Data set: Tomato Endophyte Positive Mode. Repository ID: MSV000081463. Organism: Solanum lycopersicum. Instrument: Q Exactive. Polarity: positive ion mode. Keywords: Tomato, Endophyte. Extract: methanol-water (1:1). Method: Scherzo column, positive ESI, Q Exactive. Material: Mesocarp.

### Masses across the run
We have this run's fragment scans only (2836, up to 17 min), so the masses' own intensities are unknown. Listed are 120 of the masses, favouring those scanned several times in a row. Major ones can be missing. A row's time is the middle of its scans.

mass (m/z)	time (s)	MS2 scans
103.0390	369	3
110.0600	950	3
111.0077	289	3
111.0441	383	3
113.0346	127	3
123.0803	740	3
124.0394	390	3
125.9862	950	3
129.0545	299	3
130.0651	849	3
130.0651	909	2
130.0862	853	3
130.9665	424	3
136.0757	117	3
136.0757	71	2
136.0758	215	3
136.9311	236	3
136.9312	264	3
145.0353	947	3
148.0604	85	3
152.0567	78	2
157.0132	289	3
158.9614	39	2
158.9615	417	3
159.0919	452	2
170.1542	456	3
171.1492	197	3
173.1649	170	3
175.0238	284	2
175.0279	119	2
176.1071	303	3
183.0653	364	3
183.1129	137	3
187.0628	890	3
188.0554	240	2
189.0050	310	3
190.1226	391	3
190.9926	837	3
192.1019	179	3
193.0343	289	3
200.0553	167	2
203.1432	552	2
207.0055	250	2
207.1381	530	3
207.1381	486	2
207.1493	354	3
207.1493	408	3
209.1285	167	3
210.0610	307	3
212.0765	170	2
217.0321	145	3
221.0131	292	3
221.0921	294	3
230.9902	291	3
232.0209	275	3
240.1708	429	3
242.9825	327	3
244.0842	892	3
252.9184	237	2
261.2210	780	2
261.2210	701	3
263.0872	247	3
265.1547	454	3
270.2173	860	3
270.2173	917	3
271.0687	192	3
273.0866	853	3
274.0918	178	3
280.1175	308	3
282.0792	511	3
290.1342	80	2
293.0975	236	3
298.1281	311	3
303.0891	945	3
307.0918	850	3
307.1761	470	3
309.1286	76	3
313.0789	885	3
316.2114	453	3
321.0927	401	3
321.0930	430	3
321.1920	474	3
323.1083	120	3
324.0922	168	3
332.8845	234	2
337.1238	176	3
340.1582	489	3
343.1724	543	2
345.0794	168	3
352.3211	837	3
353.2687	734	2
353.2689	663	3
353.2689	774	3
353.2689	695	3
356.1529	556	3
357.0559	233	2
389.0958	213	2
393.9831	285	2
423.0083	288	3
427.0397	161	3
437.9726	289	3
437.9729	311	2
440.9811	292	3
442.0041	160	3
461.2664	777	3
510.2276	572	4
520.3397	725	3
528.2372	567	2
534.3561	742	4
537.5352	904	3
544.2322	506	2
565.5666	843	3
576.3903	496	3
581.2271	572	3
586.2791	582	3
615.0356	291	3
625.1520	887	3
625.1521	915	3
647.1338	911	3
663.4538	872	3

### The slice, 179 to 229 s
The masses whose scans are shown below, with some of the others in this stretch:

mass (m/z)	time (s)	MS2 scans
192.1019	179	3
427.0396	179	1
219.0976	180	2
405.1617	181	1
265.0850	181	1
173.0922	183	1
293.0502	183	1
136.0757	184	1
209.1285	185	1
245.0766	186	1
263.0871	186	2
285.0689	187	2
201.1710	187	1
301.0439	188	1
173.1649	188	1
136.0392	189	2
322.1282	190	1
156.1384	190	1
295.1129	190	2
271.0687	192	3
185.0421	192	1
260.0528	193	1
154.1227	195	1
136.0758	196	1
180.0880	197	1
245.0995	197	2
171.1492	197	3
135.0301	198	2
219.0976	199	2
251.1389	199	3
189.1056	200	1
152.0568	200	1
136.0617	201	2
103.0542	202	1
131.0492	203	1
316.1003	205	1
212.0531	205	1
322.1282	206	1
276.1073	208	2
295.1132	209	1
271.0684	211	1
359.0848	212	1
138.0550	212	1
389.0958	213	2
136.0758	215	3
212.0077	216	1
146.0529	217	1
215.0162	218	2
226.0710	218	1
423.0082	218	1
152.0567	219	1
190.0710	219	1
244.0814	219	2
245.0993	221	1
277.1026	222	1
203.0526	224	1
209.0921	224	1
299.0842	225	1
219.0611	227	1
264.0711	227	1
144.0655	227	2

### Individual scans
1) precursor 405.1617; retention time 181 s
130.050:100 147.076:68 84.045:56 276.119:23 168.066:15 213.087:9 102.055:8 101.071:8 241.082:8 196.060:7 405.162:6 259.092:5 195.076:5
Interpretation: Ion C15H25N4O9+, likely [M+H]+ of C15H24N4O9; structure open. Class: Carboxylic acids and derivatives.
Assigned peaks:
  84.045: C4H6NO+
  101.071: C4H9N2O+
  102.055: C4H8NO2+
  130.050: C5H8NO3+
  147.076: C5H11N2O3+
  168.066: C8H10NO3+
  195.076: C9H11N2O3+
  196.060: C9H10NO4+
  213.087: C9H13N2O4+
  241.082: C10H13N2O5+
  259.092: C10H15N2O6+
  276.119: C10H18N3O6+
  405.162: C15H25N4O9+ precursor
Candidates for C15H24N4O9 [M+H]+, with the chance of each:
  NC(=O)CCC(NC(=O)CCC(NC(=O)CCC(N)C(=O)O)C(=O)O)C(=O)O, p=44%
  other, p=56%

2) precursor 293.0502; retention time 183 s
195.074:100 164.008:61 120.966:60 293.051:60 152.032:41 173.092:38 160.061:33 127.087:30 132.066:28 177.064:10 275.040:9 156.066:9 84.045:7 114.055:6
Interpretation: Ion C7H15N2NaO7P+, likely [M+Na]+ of C7H15N2O7P; structure open. Class: Carboxylic acids and derivatives. This ion alone may not settle the call.
Assigned peaks:
  84.045: C4H6NO+
  114.055: C5H8NO2+
  127.087: C6H11N2O+
  132.066: C5H10NO3+
  152.032: C5H7NNaO3+
  156.066: C7H10NO3+
  160.061: C6H10NO4+
  164.008: C2H8NNaO4P+
  195.074: C7H12N2NaO3+ (loss of H3PO4)
  275.040: C7H13N2NaO6P+ (loss of H2O)
  293.051: C7H15N2NaO7P+ precursor

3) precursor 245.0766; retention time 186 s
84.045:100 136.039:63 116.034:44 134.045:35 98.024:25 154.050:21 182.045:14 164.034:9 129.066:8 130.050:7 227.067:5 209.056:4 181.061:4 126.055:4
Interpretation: The ion is C9H13N2O6+.
Assigned peaks:
  84.045: C4H6NO+
  98.024: C4H4NO2+
  116.034: C4H6NO3+
  126.055: C6H8NO2+
  129.066: C5H9N2O2+
  130.050: C5H8NO3+
  134.045: C4H8NO4+
  136.039: C7H6NO2+
  154.050: C7H8NO3+ (loss of C2H5NO3)
  164.034: C8H6NO3+
  181.061: C8H9N2O3+ (loss of CH2O2 + H2O)
  182.045: C8H8NO4+ (loss of CH5NO2)
  209.056: C9H9N2O4+ (loss of 2 H2O)
  227.067: C9H11N2O5+ (loss of H2O)

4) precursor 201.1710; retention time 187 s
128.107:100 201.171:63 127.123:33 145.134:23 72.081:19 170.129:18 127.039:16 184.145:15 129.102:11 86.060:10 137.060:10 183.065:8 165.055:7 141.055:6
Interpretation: Ion C9H21N4O+, likely [M+H]+ of C9H20N4O; structure open. Class: Carboxylic acids and derivatives.
Assigned peaks:
  72.081: C4H10N+
  86.060: C4H8NO+
  127.123: C7H15N2+ (loss of C2H6N2O)
  128.107: C7H14NO+ (loss of C2H7N3)
  129.102: C6H13N2O+ (loss of C3H8N2)
  145.134: C7H17N2O+ (loss of C2H4N2)
  170.129: C8H16N3O+ (loss of CH5N)
  184.145: C9H18N3O+ (loss of NH3)
  201.171: C9H21N4O+ precursor

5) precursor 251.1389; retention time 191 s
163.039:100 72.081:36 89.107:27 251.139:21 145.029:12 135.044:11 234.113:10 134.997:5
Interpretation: Formula C13H18N2O3, ion [M+H]+. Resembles Caffeoyl putrescin (NCCCCNC(=O)C=Cc1ccc(O)c(O)c1) but not peak for peak; possibly an isomer. Belongs to Phenylpropanoids and polyketides / Cinnamic acids and derivatives.
Assigned peaks:
  72.081: C4H10N+
  89.107: C4H13N2+
  135.044: C8H7O2+
  163.039: C9H7O3+ (loss of C4H12N2)
  234.113: C13H16NO3+ (loss of NH3)
  251.139: C13H19N2O3+ precursor

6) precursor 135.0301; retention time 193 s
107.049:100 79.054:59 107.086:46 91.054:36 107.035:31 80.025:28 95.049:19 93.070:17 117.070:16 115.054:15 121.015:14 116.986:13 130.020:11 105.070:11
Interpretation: The ion is C5H3N4O+. A better scan would help confirm this.

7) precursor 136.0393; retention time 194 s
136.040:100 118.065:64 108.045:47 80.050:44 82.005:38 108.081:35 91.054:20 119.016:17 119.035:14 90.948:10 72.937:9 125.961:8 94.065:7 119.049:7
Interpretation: The ion is C7H6NO2+.

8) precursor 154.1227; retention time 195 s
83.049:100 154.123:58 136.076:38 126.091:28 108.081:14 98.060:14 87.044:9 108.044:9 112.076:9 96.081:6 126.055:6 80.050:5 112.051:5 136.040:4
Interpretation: The ion is C9H16NO+.
Assigned peaks:
  80.050: C5H6N+ (loss of C4H10O)
  83.049: C5H7O+ (loss of C4H9N)
  96.081: C6H10N+ (loss of C3H6O)
  98.060: C5H8NO+ (loss of C4H8)
  108.081: C7H10N+ (loss of C2H6O)
  112.076: C6H10NO+ (loss of C3H6)
  126.091: C7H12NO+ (loss of C2H4)
  154.123: C9H16NO+ precursor

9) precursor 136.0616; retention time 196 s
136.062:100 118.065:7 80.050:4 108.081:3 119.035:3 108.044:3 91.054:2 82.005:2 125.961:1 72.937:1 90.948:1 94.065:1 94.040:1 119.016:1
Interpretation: The ion is C5H6N5+.

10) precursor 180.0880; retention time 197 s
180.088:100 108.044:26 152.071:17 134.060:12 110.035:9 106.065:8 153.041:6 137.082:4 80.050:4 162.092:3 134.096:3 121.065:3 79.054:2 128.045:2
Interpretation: Tentatively CN(C)c1nc2nc[nH]c2c(=O)[nH]1 or a related isomer (C7H9N5O, [M+H]+).

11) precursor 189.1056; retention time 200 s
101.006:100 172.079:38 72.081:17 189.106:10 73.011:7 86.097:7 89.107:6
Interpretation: Ion C8H17N2OS+, likely [M+H]+ of C8H16N2OS; structure open. Class: Carboxylic acids and derivatives.
Assigned peaks:
  72.081: C4H10N+
  73.011: C3H5S+
  86.097: C5H12N+
  89.107: C4H13N2+ (loss of C4H4OS)
  101.006: C4H5OS+ (loss of C4H12N2)
  172.079: C8H14NOS+ (loss of NH3)
  189.106: C8H17N2OS+ precursor
Candidates for C8H16N2OS [M+H]+, with the chance of each:
  N-(4-aminobutyl)-3-methylsulfanylprop-2-enamide, CSC=CC(=O)NCCCCN, p=46%
  other, p=54%

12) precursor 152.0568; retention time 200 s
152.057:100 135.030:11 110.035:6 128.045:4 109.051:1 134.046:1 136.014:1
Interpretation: Level 2: guanine | C5H5N5O | [M+H]+ | Nc1nc(=O)c2[nH]cnc2[nH]1. Class: Organoheterocyclic compounds > Imidazopyrimidines.
Assigned peaks:
  109.051: C4H5N4+ (loss of HNCO)
  110.035: C4H4N3O+ (loss of CH2N2)
  134.046: C5H4N5+ (loss of H2O)
  135.030: C5H3N4O+ (loss of NH3)
  152.057: C5H6N5O+ precursor

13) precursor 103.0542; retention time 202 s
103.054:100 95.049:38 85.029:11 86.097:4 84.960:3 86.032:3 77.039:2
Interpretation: Best ion formula, uncertain: C8H7+. A better scan would help confirm this.

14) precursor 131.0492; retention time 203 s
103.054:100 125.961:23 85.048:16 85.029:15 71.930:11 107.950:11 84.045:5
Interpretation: C9H8O2, seen as [M+H-H2O]+. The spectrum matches Cinnamic acid, O=C(O)C=Cc1ccccc1 (MSI level 2). Compound class: Cinnamic acids and derivatives.
Assigned peaks:
  103.054: C8H7+ (loss of CO)

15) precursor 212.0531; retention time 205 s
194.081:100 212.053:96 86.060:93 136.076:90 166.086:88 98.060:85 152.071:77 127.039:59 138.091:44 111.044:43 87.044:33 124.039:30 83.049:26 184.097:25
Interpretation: The ion is C7H11NNaO5+. Class: Carboxylic acids and derivatives. This ion alone may not settle the call.
Assigned peaks:
  83.049: C5H7O+
  86.060: C4H8NO+
  87.044: C4H7O2+
  98.060: C5H8NO+
  111.044: C6H7O2+
  124.039: C6H6NO2+
  127.039: C6H7O3+ (loss of CH4NNaO2)
  212.053: C7H11NNaO5+ precursor

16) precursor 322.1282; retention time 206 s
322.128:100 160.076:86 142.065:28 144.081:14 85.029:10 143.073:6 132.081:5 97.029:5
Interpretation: The ion is C16H20NO6+.
Assigned peaks:
  85.029: C4H5O2+
  97.029: C5H5O2+
  132.081: C9H10N+
  142.065: C10H8N+
  144.081: C10H10N+
  160.076: C10H10NO+
  322.128: C16H20NO6+ precursor

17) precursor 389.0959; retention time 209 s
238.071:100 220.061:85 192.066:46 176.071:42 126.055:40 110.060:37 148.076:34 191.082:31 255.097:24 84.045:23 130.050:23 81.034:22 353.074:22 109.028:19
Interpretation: Ion C11H22N2O11P+, likely [M+H]+ of C11H21N2O11P; structure open.
Assigned peaks:
  81.034: C5H5O+
  84.045: C4H6NO+
  109.028: C6H5O2+
  110.060: C6H8NO+
  126.055: C6H8NO2+
  130.050: C5H8NO3+
  148.076: C9H10NO+
  176.071: C10H10NO2+
  191.082: C10H11N2O2+
  192.066: C10H10NO3+
  353.074: C11H18N2O9P+ (loss of 2 H2O)
Candidates for C11H21N2O11P [M+H]+, with the chance of each:
  NC(=O)CCC(NCC(=O)C(O)C(O)C(O)COP(=O)(O)O)C(=O)O (in silico), p=11%
  NC(=O)CCC(N)C(=O)OCC(=O)C(O)C(O)C(O)COP(=O)(O)O, p=4%
  other, p=85%

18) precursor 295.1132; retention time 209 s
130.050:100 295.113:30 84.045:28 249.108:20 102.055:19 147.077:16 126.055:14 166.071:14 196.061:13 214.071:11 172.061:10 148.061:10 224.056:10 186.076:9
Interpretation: Best ion formula, uncertain: C10H19N2O8+. Class: Carboxylic acids and derivatives.
Assigned peaks:
  84.045: C4H6NO+
  102.055: C4H8NO2+
  126.055: C6H8NO2+
  130.050: C5H8NO3+
  147.077: C5H11N2O3+
  148.061: C5H10NO4+
  166.071: C5H12NO5+
  172.061: C7H10NO4+
  186.076: C8H12NO4+
  196.061: C9H10NO4+
  214.071: C9H12NO5+
  224.056: C10H10NO5+
  249.108: C9H17N2O6+ (loss of CH2O2)
  295.113: C10H19N2O8+ precursor

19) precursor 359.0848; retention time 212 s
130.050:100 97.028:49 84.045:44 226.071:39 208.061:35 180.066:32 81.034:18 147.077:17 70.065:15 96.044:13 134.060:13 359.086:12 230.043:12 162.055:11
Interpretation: Ion C10H20N2O10P+, likely [M+H]+ of C10H19N2O10P; structure open. Class: Carboxylic acids and derivatives.
Assigned peaks:
  70.065: C4H8N+
  81.034: C5H5O+
  84.045: C4H6NO+
  96.044: C5H6NO+
  97.028: C5H5O2+
  130.050: C5H8NO3+
  134.060: C8H8NO+
  147.077: C5H11N2O3+
  162.055: C9H8NO2+
  180.066: C9H10NO3+
  230.043: C5H13NO7P+
  359.086: C10H20N2O10P+ precursor
Candidates for C10H19N2O10P [M+H]+, with the chance of each:
  NC(=O)CCC(NCC(=O)C(O)C(O)COP(=O)(O)O)C(=O)O (in silico), p=21%
  NC(=O)CCC(NC1OC(COP(=O)(O)O)C(O)C1O)C(=O)O, p=5%
  other, p=74%

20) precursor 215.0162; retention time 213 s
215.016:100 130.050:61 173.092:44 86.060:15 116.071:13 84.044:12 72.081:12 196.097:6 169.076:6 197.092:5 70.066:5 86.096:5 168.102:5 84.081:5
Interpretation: Best ion formula, uncertain: C6H8NaO7+. This ion alone may not settle the call. Some main peaks are unassigned, so the spectrum may be mixed.

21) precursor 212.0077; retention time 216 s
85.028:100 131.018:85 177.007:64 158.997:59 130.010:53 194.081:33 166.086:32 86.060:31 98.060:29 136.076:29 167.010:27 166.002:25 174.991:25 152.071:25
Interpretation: Neutral losses: CH2O2 to 166.002.

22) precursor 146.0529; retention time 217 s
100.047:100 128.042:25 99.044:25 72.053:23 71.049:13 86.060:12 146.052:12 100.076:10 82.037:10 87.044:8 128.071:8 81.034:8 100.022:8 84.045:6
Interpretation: The ion is C6H9O4+. What was isolated is the M+1 isotope of that ion.

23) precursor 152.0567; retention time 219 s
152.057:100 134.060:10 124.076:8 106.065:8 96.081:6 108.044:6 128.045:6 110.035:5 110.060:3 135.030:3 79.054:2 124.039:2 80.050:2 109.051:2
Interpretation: The ion is C5H6N5O+.

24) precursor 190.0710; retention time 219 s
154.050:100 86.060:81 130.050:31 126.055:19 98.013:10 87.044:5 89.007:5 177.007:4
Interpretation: Ion C7H12NO5+, likely [M+H]+ of C7H11NO5; structure open. Class: Carboxylic acids and derivatives.
Assigned peaks:
  86.060: C4H8NO+
  87.044: C4H7O2+
  126.055: C6H8NO2+ (loss of CH2O2 + H2O)
  130.050: C5H8NO3+ (loss of C2H4O2)
  154.050: C7H8NO3+ (loss of 2 H2O)
Candidates for C7H11NO5 [M+H]+, with the chance of each:
  4-[(2-carboxyacetyl)amino]butanoic acid, O=C(O)CCCNC(=O)CC(=O)O (in silico), p=16%
  O=C(O)CCCNC(=O)C(=O)CO (in silico), p=3%
  other, p=81%

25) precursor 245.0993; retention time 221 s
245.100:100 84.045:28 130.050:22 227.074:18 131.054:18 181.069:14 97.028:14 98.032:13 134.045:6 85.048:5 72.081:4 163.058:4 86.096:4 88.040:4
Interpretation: Small ions: 88.040 C3H6NO2+, 86.096 C5H12N+, 84.045 C4H6NO+, 72.081 C4H10N+.

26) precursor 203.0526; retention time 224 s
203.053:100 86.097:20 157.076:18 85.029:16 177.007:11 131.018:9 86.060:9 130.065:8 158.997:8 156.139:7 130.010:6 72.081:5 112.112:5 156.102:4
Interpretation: Small ions: 157.076 C10H9N2+, 130.065 C9H8N+.

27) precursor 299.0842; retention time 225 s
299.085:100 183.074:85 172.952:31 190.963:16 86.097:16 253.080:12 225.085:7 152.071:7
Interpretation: Ion C10H16N2NaO7+, likely [M+Na]+ of C10H16N2O7; structure open.
Assigned peaks:
  86.097: C5H12N+
  152.071: C8H10NO2+
  183.074: C6H12N2NaO3+
  225.085: C8H14N2NaO4+ (loss of C2H2O3)
  253.080: C9H14N2NaO5+ (loss of CH2O2)
  299.085: C10H16N2NaO7+ precursor

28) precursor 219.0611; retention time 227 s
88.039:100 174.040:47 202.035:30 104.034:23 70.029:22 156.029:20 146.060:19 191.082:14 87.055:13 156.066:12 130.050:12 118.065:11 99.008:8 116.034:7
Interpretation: Ion C7H11N2O6+, likely [M+H]+ of C7H10N2O6; structure open. Class: Carboxylic acids and derivatives.
Assigned peaks:
  70.029: C3H4NO+
  87.055: C3H7N2O+
  88.039: C3H6NO2+
  99.008: C4H3O3+
  104.034: C3H6NO3+
  116.034: C4H6NO3+
  130.050: C5H8NO3+ (loss of C2H3NO3)
  156.029: C6H6NO4+ (loss of CH5NO2)
  174.040: C6H8NO5+ (loss of CH3NO)
  202.035: C7H8NO6+ (loss of NH3)
Candidates for C7H10N2O6 [M+H]+, with the chance of each:
  NC(=O)CC(NC(=O)CC(=O)O)C(=O)O (in silico), p=15%
  other, p=85%

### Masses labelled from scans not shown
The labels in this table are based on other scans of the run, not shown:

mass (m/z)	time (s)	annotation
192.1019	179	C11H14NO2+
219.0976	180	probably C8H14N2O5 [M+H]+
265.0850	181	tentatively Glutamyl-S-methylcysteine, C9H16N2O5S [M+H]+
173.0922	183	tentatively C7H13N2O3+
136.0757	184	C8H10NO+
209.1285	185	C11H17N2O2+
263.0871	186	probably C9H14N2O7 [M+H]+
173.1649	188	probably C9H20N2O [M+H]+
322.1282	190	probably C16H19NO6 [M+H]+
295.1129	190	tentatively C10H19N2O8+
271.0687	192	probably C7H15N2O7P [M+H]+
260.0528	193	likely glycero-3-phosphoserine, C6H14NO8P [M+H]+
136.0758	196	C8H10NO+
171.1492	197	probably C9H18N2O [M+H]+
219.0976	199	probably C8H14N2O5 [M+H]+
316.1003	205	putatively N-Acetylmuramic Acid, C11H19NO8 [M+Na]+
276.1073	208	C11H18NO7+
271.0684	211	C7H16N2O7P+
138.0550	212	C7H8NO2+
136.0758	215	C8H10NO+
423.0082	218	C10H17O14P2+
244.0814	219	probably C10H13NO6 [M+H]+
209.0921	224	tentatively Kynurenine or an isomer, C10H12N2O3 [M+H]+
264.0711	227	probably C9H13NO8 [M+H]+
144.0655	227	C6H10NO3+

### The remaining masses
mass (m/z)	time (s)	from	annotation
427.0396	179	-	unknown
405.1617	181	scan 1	probably C15H24N4O9 [M+H]+
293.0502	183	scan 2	probably C7H15N2O7P [M+Na]+
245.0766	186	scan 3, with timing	probably [M+H-H2O]+ of the molecule that gives 263.0871 (C9H14N2O7)
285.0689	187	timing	probably [M+Na]+ of the molecule that gives 263.0871 (C9H14N2O7)
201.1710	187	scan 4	probably C9H20N4O [M+H]+
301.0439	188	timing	probably [M+K]+ of the molecule that gives 263.0871 (C9H14N2O7)
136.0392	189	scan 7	probably C7H6NO2+
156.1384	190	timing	probably [M+H-NH3]+ of the molecule that gives 173.1649 (C9H20N2O)
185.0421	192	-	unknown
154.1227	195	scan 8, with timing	probably [M+H-NH3]+ of the molecule that gives 171.1492 (C9H18N2O)
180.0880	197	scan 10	tentatively CN(C)c1nc2nc[nH]c2c(=O)[nH]1 or an isomer, C7H9N5O [M+H]+
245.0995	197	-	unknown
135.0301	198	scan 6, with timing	probably [M+H-NH3]+ of the molecule that gives 152.0568 (putatively guanine)
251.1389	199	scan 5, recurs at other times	tentatively Caffeoyl putrescin or an isomer, C13H18N2O3 [M+H]+ (perhaps background, or a peak's tail)
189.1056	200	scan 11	probably C8H16N2OS [M+H]+
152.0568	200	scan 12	putatively guanine, C5H5N5O [M+H]+
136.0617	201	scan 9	probably C5H6N5+
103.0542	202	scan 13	tentatively C8H7+
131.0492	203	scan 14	putatively Cinnamic acid, C9H8O2 [M+H-H2O]+
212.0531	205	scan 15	probably C7H11NNaO5+
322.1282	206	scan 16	C16H20NO6+
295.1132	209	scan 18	tentatively C10H19N2O8+
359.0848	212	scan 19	probably C10H19N2O10P [M+H]+
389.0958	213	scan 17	probably C11H21N2O11P [M+H]+
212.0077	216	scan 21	unknown
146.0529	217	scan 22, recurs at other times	perhaps an isotope peak of C6H9O4+ (perhaps background, or a peak's tail)
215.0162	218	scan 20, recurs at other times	tentatively C6H8NaO7+ (the spectrum may be mixed) (perhaps background, or a peak's tail)
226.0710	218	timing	probably [M+H-H2O]+ of the molecule that gives 244.0814 (C10H13NO6)
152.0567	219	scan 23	probably C5H6N5O+
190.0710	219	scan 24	probably C7H11NO5 [M+H]+
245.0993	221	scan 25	unknown
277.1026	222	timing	probably [M+H]+ of the molecule that gives 299.0842 (C10H16N2O7)
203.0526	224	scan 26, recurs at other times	unknown (perhaps background, or a peak's tail)
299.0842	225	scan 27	probably C10H16N2O7 [M+Na]+
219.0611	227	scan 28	probably C7H10N2O6 [M+H]+

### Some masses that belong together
- At 186 s, 4 masses probably come from one molecule, C9H14N2O7: 263.0871 [M+H]+, 285.0689 [M+Na]+, 301.0439 [M+K]+ and 245.0766 [M+H-H2O]+.
- At 188 s, 2 masses probably come from one molecule, C9H20N2O: 173.1649 [M+H]+ and 156.1384 [M+H-NH3]+.
- At 197 s, 2 masses probably come from one molecule, C9H18N2O: 171.1492 [M+H]+ and 154.1227 [M+H-NH3]+.
- At 200 s, 2 masses probably come from one molecule, putatively guanine (C5H5N5O): 152.0568 [M+H]+ and 135.0301 [M+H-NH3]+.
- At 219 s, 2 masses probably come from one molecule, C10H13NO6: 244.0814 [M+H]+ and 226.0710 [M+H-H2O]+.
- At 225 s, 2 masses probably come from one molecule, C10H16N2O7: 299.0842 [M+Na]+ and 277.1026 [M+H]+.